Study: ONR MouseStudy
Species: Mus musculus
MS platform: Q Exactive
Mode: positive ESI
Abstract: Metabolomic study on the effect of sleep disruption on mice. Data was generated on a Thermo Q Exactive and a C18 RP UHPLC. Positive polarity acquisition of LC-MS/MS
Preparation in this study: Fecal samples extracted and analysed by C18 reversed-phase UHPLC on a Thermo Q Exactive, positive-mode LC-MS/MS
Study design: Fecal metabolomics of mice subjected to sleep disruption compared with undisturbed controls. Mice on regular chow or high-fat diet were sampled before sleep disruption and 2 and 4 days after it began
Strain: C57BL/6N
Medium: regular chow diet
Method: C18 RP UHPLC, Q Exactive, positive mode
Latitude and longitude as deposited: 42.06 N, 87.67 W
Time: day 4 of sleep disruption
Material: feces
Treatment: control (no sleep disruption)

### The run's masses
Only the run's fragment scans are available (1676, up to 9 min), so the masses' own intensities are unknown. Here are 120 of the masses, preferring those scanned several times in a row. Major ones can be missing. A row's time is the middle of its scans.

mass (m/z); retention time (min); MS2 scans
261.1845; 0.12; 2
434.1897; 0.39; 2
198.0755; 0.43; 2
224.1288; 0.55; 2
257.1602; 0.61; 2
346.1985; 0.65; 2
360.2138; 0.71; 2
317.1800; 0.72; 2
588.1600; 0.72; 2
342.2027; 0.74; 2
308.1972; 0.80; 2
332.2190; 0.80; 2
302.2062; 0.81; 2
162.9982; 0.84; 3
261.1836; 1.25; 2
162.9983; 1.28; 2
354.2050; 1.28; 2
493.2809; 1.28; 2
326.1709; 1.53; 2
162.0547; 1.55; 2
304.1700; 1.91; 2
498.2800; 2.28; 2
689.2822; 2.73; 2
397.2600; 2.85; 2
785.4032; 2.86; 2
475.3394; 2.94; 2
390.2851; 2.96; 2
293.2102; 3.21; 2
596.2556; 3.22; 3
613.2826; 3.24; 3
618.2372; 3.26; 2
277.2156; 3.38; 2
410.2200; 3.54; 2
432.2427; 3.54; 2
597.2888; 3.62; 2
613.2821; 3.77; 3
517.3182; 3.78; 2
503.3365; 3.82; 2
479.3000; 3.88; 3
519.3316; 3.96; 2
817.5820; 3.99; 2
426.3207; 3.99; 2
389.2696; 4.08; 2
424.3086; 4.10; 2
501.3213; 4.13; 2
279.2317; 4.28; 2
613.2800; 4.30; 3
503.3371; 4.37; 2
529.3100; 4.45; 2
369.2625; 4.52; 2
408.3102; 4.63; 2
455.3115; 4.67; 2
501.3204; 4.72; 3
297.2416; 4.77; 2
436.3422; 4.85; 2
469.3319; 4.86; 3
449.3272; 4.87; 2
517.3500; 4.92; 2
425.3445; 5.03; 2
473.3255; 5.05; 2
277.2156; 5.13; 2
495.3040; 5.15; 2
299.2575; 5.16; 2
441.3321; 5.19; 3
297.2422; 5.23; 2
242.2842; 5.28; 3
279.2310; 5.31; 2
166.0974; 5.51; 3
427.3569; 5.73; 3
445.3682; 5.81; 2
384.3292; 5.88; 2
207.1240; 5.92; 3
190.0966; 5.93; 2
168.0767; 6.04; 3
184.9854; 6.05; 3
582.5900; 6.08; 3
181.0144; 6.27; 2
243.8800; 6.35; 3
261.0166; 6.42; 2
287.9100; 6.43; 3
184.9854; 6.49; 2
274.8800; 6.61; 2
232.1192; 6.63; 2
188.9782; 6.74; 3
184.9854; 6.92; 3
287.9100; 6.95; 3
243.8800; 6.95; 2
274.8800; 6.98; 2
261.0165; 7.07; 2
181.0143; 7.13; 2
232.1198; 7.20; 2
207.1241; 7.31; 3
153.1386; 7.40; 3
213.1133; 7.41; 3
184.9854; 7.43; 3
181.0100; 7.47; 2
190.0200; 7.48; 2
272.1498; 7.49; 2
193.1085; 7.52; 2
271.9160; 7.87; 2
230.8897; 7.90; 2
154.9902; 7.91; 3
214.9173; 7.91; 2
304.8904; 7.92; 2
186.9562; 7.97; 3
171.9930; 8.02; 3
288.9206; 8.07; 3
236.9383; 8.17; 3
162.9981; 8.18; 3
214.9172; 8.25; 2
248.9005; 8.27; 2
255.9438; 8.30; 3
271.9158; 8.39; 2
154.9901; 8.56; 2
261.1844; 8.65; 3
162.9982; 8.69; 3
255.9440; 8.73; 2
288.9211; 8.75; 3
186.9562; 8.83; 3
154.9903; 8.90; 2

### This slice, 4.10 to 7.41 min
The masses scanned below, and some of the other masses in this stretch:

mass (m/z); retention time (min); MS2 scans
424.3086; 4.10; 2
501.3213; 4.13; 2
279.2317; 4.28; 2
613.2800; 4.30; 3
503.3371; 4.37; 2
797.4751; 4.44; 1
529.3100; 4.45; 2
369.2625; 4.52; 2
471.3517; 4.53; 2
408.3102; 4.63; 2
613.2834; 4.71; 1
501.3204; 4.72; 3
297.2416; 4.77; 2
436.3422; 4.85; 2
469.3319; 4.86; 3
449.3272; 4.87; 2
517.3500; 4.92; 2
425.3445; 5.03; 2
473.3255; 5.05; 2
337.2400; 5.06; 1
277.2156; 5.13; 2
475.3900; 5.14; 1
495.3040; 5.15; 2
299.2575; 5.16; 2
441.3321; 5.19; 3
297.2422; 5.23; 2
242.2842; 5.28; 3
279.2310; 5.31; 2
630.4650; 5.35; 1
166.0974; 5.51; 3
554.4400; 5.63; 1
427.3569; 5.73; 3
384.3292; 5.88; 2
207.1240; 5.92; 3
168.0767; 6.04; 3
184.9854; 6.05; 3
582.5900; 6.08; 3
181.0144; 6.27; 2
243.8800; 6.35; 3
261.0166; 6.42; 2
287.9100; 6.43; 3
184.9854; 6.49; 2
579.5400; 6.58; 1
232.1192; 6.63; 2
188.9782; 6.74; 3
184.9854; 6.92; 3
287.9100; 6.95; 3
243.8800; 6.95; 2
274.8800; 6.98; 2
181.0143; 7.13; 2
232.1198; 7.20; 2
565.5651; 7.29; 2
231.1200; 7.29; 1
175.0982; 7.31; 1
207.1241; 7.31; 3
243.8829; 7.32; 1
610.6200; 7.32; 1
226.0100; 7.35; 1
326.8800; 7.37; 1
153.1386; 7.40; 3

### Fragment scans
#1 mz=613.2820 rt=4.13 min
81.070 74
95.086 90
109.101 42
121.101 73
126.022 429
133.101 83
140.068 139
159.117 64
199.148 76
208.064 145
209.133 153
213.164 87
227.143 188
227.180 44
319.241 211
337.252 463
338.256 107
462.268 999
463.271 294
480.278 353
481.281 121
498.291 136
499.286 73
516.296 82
Tentatively 3-Sulfocholyltaurine, CC(CCC(=O)NCCS(=O)(=O)O)C1CCC2C3C(O)CC4CC(OS(=O)(=O)O)CCC4(C)C3CC(O)C12C or a related isomer (C26H45NO10S2, [M+NH4]+). Class: Steroids and steroid derivatives.
Peaks: m/z 81.070 C6H9+; m/z 95.086 C7H11+; m/z 109.101 C8H13+; m/z 121.101 C9H13+; m/z 126.022 C2H8NO3S+; m/z 133.101 C10H13+; m/z 159.117 C12H15+; m/z 199.148 C15H19+; m/z 208.064 C7H14NO4S+; m/z 213.164 C16H21+; m/z 227.143 C16H19O+; m/z 227.180 C17H23+; m/z 480.278 C22H42NO10+; m/z 498.291 C23H48NO6S2+
Ranked candidates for C26H45NO10S2 [M+NH4]+: 3-Sulfocholyltaurine, CC(CCC(=O)NCCS(=O)(=O)O)C1CCC2C3C(O)CC4CC(OS(=O)(=O)O)CCC4(C)C3CC(O)C12C: 0.28; CC(CCC(=O)NCCS(=O)(=O)O)C1CCC2C3C(OS(=O)(=O)O)CC4CC(O)CCC4(C)C3CC(O)C12C: 0.14; CC(CCC(=O)NCCS(=O)(=O)O)C1CCC2C3C(O)CC4CC(O)CCC4(C)C3CC(OS(=O)(=O)O)C12C (in silico): 0.03; not listed: 0.55

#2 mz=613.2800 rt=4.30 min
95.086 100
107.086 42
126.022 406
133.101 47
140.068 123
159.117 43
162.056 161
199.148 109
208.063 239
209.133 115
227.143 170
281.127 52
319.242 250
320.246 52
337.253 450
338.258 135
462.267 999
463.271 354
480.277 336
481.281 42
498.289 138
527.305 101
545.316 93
Tentatively 3-Sulfocholyltaurine, CC(CCC(=O)NCCS(=O)(=O)O)C1CCC2C3C(O)CC4CC(OS(=O)(=O)O)CCC4(C)C3CC(O)C12C or a related isomer (C26H45NO10S2, [M+NH4]+). Class: Steroids and steroid derivatives.
Peaks: m/z 95.086 C7H11+; m/z 107.086 C8H11+; m/z 126.022 C2H8NO3S+; m/z 133.101 C10H13+; m/z 159.117 C12H15+; m/z 162.056 C9H8NO2+; m/z 199.148 C15H19+; m/z 208.063 C7H14NO4S+; m/z 227.143 C16H19O+; m/z 281.127 C17H17N2O2+; m/z 462.267 C22H40NO9+; m/z 498.289 C23H48NO6S2+
Ranked candidates for C26H45NO10S2 [M+NH4]+: 3-Sulfocholyltaurine, CC(CCC(=O)NCCS(=O)(=O)O)C1CCC2C3C(O)CC4CC(OS(=O)(=O)O)CCC4(C)C3CC(O)C12C: 0.28; CC(CCC(=O)NCCS(=O)(=O)O)C1CCC2C3C(OS(=O)(=O)O)CC4CC(O)CCC4(C)C3CC(O)C12C: 0.14; CC(CCC(=O)NCCS(=O)(=O)O)C1CCC2C3C(O)CC4CC(O)CCC4(C)C3CC(OS(=O)(=O)O)C12C (in silico): 0.03; not listed: 0.55

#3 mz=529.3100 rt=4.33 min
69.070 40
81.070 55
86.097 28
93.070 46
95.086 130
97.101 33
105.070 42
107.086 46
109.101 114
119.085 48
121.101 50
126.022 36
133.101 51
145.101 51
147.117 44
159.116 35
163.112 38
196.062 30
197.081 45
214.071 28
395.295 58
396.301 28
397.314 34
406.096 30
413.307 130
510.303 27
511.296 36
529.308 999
Fragments with one fitting formula: 159.116 C12H15+, 147.117 C11H15+, 145.101 C11H13+, 133.101 C10H13+, 121.101 C9H13+, 119.085 C9H11+, 109.101 C8H13+, 107.086 C8H11+, 105.070 C8H9+, 97.101 C7H13+, 95.086 C7H11+, 93.070 C7H9+, 86.097 C5H12N+, 81.070 C6H9+, 69.070 C5H9+. Possible markers: 86.097 (leucine or isoleucine immonium). Candidate ion formulas, none certain: C30H45N2O4S+, score 0.40. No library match.

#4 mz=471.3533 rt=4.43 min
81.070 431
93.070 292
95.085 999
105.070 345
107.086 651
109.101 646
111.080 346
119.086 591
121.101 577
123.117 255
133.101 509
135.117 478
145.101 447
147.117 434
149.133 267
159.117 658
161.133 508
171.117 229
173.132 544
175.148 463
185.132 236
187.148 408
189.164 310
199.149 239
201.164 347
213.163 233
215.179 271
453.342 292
Neutral losses: H2O to 453.342. Fragments with one fitting formula: 173.132 C13H17+, 171.117 C13H15+, 161.133 C12H17+, 159.117 C12H15+, 149.133 C11H17+, 147.117 C11H15+, 145.101 C11H13+, 135.117 C10H15+, 133.101 C10H13+, 123.117 C9H15+, 121.101 C9H13+, 119.086 C9H11+, 109.101 C8H13+, 107.086 C8H11+, 105.070 C8H9+, 95.085 C7H11+, 93.070 C7H9+, 81.070 C6H9+. Candidate ion formulas, none certain: C24H47N4O5+, score 0.37. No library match.

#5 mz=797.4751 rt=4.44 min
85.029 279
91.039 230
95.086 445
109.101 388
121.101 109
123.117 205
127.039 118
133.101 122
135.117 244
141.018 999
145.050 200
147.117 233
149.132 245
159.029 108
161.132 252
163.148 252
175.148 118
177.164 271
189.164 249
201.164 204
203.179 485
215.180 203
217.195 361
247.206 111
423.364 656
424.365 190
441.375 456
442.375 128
Tentatively Soyasaponin III, CC1(C)CC(O)C2(C)CCC3(C)C(=CCC4C5(C)CCC(OC6OC(C(=O)O)C(O)C(O)C6OC6OC(CO)C(O)C(O)C6O)C(C)(CO)C5CCC43C)C2C1 or a related isomer (C42H68O14, [M+H]+).
Peaks: m/z 85.029 C4H5O2+; m/z 91.039 C3H7O3+; m/z 95.086 C7H11+; m/z 109.101 C8H13+; m/z 121.101 C9H13+; m/z 123.117 C9H15+; m/z 127.039 C6H7O3+; m/z 133.101 C10H13+; m/z 135.117 C10H15+; m/z 141.018 C6H5O4+; m/z 145.050 C6H9O4+; m/z 147.117 C11H15+; m/z 149.132 C11H17+; m/z 159.029 C6H7O5+; m/z 161.132 C12H17+; m/z 163.148 C12H19+; m/z 175.148 C13H19+; m/z 177.164 C13H21+; m/z 189.164 C14H21+; m/z 201.164 C15H21+; m/z 203.179 C15H23+; m/z 215.180 C16H23+; m/z 217.195 C16H25+; m/z 247.206 C17H27O+; m/z 423.364 C30H47O+; m/z 441.375 C30H49O2+

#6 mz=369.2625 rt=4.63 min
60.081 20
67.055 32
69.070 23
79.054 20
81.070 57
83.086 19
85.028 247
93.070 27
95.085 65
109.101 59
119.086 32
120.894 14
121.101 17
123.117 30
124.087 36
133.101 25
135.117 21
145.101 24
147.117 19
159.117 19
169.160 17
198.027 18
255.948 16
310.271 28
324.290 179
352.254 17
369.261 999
Tentative composition C19H38NaO5+.
Peaks: m/z 67.055 C5H7+; m/z 69.070 C5H9+; m/z 79.054 C6H7+; m/z 81.070 C6H9+; m/z 83.086 C6H11+; m/z 85.028 C4H5O2+; m/z 93.070 C7H9+; m/z 95.085 C7H11+; m/z 109.101 C8H13+; m/z 119.086 C9H11+; m/z 121.101 C9H13+; m/z 123.117 C9H15+; m/z 133.101 C10H13+; m/z 135.117 C10H15+; m/z 145.101 C11H13+; m/z 147.117 C11H15+; m/z 159.117 C12H15+; m/z 169.160 C11H21O+; m/z 369.261 C19H38NaO5+ precursor

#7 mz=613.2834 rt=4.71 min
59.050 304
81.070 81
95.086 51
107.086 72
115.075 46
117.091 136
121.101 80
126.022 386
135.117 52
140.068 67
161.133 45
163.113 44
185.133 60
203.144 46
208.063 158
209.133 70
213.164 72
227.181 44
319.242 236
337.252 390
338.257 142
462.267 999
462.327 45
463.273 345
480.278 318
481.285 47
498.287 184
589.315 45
Tentatively 3-Sulfocholyltaurine, CC(CCC(=O)NCCS(=O)(=O)O)C1CCC2C3C(O)CC4CC(OS(=O)(=O)O)CCC4(C)C3CC(O)C12C or a related isomer (C26H45NO10S2, [M+NH4]+). Class: Steroids and steroid derivatives.
Peaks: m/z 59.050 C3H7O+; m/z 81.070 C6H9+; m/z 95.086 C7H11+; m/z 107.086 C8H11+; m/z 115.075 C6H11O2+; m/z 117.091 C6H13O2+; m/z 121.101 C9H13+; m/z 126.022 C2H8NO3S+; m/z 135.117 C10H15+; m/z 161.133 C12H17+; m/z 163.113 C11H15O+; m/z 185.133 C14H17+; m/z 203.144 C14H19O+; m/z 208.063 C7H14NO4S+; m/z 213.164 C16H21+; m/z 227.181 C17H23+; m/z 462.267 C22H40NO9+; m/z 462.327 C24H48NO5S+; m/z 480.278 C22H42NO10+; m/z 481.285 C23H45O8S+
Ranked candidates for C26H45NO10S2 [M+NH4]+: 3-Sulfocholyltaurine, CC(CCC(=O)NCCS(=O)(=O)O)C1CCC2C3C(O)CC4CC(OS(=O)(=O)O)CCC4(C)C3CC(O)C12C: 0.28; CC(CCC(=O)NCCS(=O)(=O)O)C1CCC2C3C(OS(=O)(=O)O)CC4CC(O)CCC4(C)C3CC(O)C12C: 0.14; CC(CCC(=O)NCCS(=O)(=O)O)C1CCC2C3C(O)CC4CC(O)CCC4(C)C3CC(OS(=O)(=O)O)C12C (in silico): 0.03; not listed: 0.55

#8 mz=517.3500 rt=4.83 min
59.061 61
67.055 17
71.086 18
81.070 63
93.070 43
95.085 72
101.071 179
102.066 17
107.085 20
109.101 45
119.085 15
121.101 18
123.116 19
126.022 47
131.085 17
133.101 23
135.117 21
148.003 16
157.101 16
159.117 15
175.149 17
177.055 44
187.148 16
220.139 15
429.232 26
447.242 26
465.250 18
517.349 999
Tentative composition C31H49O6+. A better scan would help confirm this.
Peaks: m/z 67.055 C5H7+; m/z 71.086 C5H11+; m/z 81.070 C6H9+; m/z 93.070 C7H9+; m/z 95.085 C7H11+; m/z 107.085 C8H11+; m/z 109.101 C8H13+; m/z 119.085 C9H11+; m/z 121.101 C9H13+; m/z 123.116 C9H15+; m/z 131.085 C10H11+; m/z 133.101 C10H13+; m/z 135.117 C10H15+; m/z 157.101 C12H13+; m/z 159.117 C12H15+; m/z 175.149 C13H19+; m/z 177.055 C10H9O3+; m/z 187.148 C14H19+; m/z 517.349 C31H49O6+ precursor

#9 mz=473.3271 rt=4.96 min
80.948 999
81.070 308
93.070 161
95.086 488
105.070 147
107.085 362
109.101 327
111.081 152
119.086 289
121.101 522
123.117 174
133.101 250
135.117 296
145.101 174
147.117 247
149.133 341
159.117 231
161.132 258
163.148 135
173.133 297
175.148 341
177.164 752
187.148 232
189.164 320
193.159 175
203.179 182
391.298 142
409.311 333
Ion C29H45O5+, likely [M+H]+ of C29H44O5; structure open.
Peaks: m/z 81.070 C6H9+; m/z 93.070 C7H9+; m/z 95.086 C7H11+; m/z 105.070 C8H9+; m/z 107.085 C8H11+; m/z 109.101 C8H13+; m/z 111.081 C7H11O+; m/z 119.086 C9H11+; m/z 121.101 C9H13+; m/z 123.117 C9H15+; m/z 133.101 C10H13+; m/z 135.117 C10H15+; m/z 145.101 C11H13+; m/z 147.117 C11H15+; m/z 149.133 C11H17+; m/z 159.117 C12H15+; m/z 161.132 C12H17+; m/z 163.148 C12H19+; m/z 173.133 C13H17+; m/z 175.148 C13H19+; m/z 177.164 C13H21+; m/z 187.148 C14H19+; m/z 189.164 C14H21+; m/z 193.159 C13H21O+; m/z 203.179 C15H23+; m/z 391.298 C28H39O+; m/z 409.311 C28H41O2+ loss of CH2O2 + H2O

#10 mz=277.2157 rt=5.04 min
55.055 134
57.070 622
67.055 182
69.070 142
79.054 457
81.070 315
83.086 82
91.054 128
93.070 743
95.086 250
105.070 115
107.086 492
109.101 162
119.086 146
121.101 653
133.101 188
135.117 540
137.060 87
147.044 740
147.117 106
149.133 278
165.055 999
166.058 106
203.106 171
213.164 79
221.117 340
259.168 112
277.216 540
Composition C18H29O2+; not identified further.
Peaks: m/z 55.055 C4H7+; m/z 57.070 C4H9+; m/z 67.055 C5H7+; m/z 69.070 C5H9+; m/z 79.054 C6H7+; m/z 81.070 C6H9+; m/z 83.086 C6H11+; m/z 91.054 C7H7+; m/z 93.070 C7H9+; m/z 95.086 C7H11+; m/z 105.070 C8H9+; m/z 107.086 C8H11+; m/z 109.101 C8H13+; m/z 119.086 C9H11+; m/z 121.101 C9H13+; m/z 133.101 C10H13+; m/z 135.117 C10H15+; m/z 137.060 C8H9O2+; m/z 147.117 C11H15+; m/z 149.133 C11H17+; m/z 213.164 C16H21+; m/z 277.216 C18H29O2+ precursor

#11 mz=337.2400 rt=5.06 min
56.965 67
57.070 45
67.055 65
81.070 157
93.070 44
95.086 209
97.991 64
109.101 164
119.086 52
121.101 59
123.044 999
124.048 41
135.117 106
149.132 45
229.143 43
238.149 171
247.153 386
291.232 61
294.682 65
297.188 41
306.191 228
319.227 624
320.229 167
Fragments with one fitting formula: 135.117 C10H15+, 121.101 C9H13+, 119.086 C9H11+, 109.101 C8H13+, 95.086 C7H11+, 81.070 C6H9+, 67.055 C5H7+. No confident formula. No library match.

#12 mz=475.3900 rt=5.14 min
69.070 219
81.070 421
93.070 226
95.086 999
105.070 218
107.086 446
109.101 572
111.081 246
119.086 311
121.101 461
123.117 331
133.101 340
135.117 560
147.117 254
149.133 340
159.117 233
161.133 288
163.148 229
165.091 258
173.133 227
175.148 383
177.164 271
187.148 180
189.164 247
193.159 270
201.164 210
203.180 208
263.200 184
Candidate ion formulas, none certain: C29H51N2O3+, score 0.68; C34H51O+, score 0.24. If right, neutral C29H50N2O3, [M+H]+. Assuming C29H51N2O3+: assigned ions: 263.200 C17H27O2+, 203.180 C15H23+, 201.164 C15H21+, 193.159 C13H21O+, 189.164 C14H21+, 187.148 C14H19+, 177.164 C13H21+, 175.148 C13H19+, 173.133 C13H17+, 165.091 C10H13O2+, 163.148 C12H19+, 161.133 C12H17+, 159.117 C12H15+, 149.133 C11H17+, 147.117 C11H15+, 135.117 C10H15+, 133.101 C10H13+, 123.117 C9H15+, 121.101 C9H13+, 119.086 C9H11+, 111.081 C7H11O+, 109.101 C8H13+, 107.086 C8H11+, 105.070 C8H9+, 95.086 C7H11+, 93.070 C7H9+, 81.070 C6H9+, 69.070 C5H9+. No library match.

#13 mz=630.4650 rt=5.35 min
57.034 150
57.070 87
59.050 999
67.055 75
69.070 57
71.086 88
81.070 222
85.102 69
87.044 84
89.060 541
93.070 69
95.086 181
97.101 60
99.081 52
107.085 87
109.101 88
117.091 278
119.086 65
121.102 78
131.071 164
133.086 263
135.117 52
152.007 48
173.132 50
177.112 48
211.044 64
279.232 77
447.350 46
Fragments with one fitting formula: 135.117 C10H15+, 121.102 C9H13+, 119.086 C9H11+, 109.101 C8H13+, 107.085 C8H11+, 97.101 C7H13+, 95.086 C7H11+, 93.070 C7H9+, 89.060 C4H9O2+, 87.044 C4H7O2+, 85.102 C6H13+, 81.070 C6H9+, 71.086 C5H11+, 69.070 C5H9+, 67.055 C5H7+, 59.050 C3H7O+, 57.070 C4H9+, 57.034 C3H5O+. Possible markers: 89.060 (polyethylene glycol unit). No confident formula. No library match.

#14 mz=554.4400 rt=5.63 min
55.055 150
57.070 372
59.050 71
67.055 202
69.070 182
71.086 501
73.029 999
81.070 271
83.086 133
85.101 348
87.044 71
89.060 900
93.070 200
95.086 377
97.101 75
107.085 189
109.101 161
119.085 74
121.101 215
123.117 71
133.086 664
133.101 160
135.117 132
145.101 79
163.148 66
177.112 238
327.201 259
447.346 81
Fragments with one fitting formula: 163.148 C12H19+, 145.101 C11H13+, 135.117 C10H15+, 133.101 C10H13+, 123.117 C9H15+, 121.101 C9H13+, 119.085 C9H11+, 109.101 C8H13+, 107.085 C8H11+, 97.101 C7H13+, 95.086 C7H11+, 93.070 C7H9+, 89.060 C4H9O2+, 87.044 C4H7O2+, 85.101 C6H13+, 83.086 C6H11+, 81.070 C6H9+, 73.029 C3H5O2+, 71.086 C5H11+, 69.070 C5H9+, 67.055 C5H7+, 59.050 C3H7O+, 57.070 C4H9+, 55.055 C4H7+. Possible markers: 89.060 (polyethylene glycol unit). No confident formula. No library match.

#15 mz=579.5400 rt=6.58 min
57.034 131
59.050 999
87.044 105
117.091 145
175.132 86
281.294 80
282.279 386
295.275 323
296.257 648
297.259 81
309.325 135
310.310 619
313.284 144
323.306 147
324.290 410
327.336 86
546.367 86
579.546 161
Fragments with one fitting formula: 87.044 C4H7O2+, 59.050 C3H7O+, 57.034 C3H5O+. No confident formula. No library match.

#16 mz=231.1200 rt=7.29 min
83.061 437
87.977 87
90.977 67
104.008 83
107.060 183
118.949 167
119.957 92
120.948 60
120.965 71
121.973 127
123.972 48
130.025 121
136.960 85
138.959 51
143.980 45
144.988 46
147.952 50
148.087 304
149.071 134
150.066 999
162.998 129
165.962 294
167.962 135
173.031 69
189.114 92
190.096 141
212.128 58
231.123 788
Fragments with one fitting formula: 107.060 C6H7N2+, 83.061 C4H7N2+. No confident formula. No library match.

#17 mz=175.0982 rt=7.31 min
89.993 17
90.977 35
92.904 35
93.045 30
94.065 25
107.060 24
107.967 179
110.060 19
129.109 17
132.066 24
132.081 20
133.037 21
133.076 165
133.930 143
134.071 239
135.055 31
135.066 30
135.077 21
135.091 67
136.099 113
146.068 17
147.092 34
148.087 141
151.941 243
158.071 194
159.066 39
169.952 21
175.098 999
Tentative composition C9H11N4+.
Peaks: m/z 93.045 C5H5N2+ loss of C4H6N2; m/z 94.065 C6H8N+ loss of C3H3N3; m/z 107.060 C6H7N2+ loss of C3H4N2; m/z 133.076 C8H9N2+ loss of CH2N2; m/z 134.071 C7H8N3+ loss of C2H3N; m/z 135.066 C6H7N4+ loss of C3H4; m/z 135.091 C8H11N2+ loss of CN2; m/z 148.087 C8H10N3+ loss of HCN; m/z 158.071 C9H8N3+ loss of NH3; m/z 159.066 C8H7N4+ loss of CH4; m/z 175.098 C9H11N4+ precursor

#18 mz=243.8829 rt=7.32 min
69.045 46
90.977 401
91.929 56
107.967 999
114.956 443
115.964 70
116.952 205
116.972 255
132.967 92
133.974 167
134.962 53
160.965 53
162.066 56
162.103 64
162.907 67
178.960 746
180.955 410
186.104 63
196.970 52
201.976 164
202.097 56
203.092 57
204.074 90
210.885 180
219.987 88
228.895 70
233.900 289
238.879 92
Likely inorganic or metal-containing ion.

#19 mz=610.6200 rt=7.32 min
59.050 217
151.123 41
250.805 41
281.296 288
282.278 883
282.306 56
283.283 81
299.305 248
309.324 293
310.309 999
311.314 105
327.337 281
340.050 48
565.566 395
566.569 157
Fragments with one fitting formula: 59.050 C3H7O+. Candidate ion formulas, none certain: C38H80N3O2+, score 0.11. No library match.

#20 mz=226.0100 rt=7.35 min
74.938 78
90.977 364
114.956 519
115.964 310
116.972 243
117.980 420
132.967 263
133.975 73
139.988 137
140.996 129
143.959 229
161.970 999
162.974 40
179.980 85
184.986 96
Likely inorganic or metal-containing ion.

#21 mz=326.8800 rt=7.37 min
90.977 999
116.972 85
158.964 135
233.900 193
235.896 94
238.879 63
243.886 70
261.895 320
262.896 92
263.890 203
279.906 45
Likely inorganic or metal-containing ion.

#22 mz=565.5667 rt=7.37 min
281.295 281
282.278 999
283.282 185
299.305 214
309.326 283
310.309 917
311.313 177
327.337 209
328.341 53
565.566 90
Likely N-[2-(hexadecanoylamino)ethyl]octadecanamide, CCCCCCCCCCCCCCCCCC(=O)NCCNC(=O)CCCCCCCCCCCCCCC or a close isomer (C36H72N2O2, [M+H]+). Class: Fatty Acyls.
Peaks: m/z 281.295 C18H37N2+; m/z 282.278 C18H36NO+; m/z 299.305 C18H39N2O+; m/z 309.326 C20H41N2+; m/z 310.309 C20H40NO+; m/z 327.337 C20H43N2O+; m/z 565.566 C36H73N2O2+ precursor

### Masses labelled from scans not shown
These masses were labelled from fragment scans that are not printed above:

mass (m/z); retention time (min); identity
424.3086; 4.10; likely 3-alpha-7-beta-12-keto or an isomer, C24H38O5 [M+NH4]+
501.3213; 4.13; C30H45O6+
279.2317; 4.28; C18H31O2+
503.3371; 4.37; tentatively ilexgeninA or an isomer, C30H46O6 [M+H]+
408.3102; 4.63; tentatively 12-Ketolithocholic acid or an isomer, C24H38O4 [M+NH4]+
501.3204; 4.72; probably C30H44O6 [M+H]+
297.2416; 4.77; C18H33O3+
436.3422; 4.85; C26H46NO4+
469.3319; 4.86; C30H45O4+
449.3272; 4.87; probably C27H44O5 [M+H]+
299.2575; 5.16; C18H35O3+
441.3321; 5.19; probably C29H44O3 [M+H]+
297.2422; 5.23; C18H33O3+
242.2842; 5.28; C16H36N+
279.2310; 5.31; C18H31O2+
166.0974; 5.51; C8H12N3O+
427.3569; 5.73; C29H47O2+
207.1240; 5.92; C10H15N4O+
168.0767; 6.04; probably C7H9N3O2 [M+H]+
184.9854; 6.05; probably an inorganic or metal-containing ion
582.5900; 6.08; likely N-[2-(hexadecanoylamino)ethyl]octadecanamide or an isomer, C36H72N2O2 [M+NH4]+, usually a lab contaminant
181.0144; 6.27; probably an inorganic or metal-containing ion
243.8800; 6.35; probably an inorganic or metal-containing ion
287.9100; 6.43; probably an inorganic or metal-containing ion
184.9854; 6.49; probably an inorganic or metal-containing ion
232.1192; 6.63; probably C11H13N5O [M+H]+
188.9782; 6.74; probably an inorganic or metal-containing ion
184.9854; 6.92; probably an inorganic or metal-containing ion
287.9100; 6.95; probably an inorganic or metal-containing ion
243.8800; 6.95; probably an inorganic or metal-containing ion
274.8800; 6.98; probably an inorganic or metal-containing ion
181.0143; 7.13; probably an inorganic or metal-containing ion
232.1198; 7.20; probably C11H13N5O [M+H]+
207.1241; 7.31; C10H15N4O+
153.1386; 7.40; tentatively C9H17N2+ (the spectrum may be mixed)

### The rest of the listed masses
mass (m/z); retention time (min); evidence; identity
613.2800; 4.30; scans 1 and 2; tentatively 3-Sulfocholyltaurine or an isomer, C26H45NO10S2 [M+NH4]+
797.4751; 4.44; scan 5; tentatively Soyasaponin III or an isomer, C42H68O14 [M+H]+
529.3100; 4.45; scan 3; unlabelled
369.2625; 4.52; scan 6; tentatively C19H38NaO5+
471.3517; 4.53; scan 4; unlabelled
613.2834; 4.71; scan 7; tentatively 3-Sulfocholyltaurine or an isomer, C26H45NO10S2 [M+NH4]+
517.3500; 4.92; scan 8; tentatively C31H49O6+
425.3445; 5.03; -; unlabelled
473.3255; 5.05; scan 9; probably C29H44O5 [M+H]+
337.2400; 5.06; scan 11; unlabelled
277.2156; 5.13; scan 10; C18H29O2+
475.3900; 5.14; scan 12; unlabelled
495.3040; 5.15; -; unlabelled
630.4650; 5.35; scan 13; unlabelled
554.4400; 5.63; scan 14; unlabelled
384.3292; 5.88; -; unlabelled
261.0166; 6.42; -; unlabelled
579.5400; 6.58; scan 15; unlabelled
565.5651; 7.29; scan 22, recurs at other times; likely N-[2-(hexadecanoylamino)ethyl]octadecanamide or an isomer, C36H72N2O2 [M+H]+, usually a lab contaminant (perhaps background, or a peak's tail)
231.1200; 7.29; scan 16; unlabelled
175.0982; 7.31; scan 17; tentatively C9H11N4+
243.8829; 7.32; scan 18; probably an inorganic or metal-containing ion
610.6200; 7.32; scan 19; unlabelled
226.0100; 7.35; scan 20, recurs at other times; probably an inorganic or metal-containing ion (perhaps background, or a peak's tail)
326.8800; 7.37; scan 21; probably an inorganic or metal-containing ion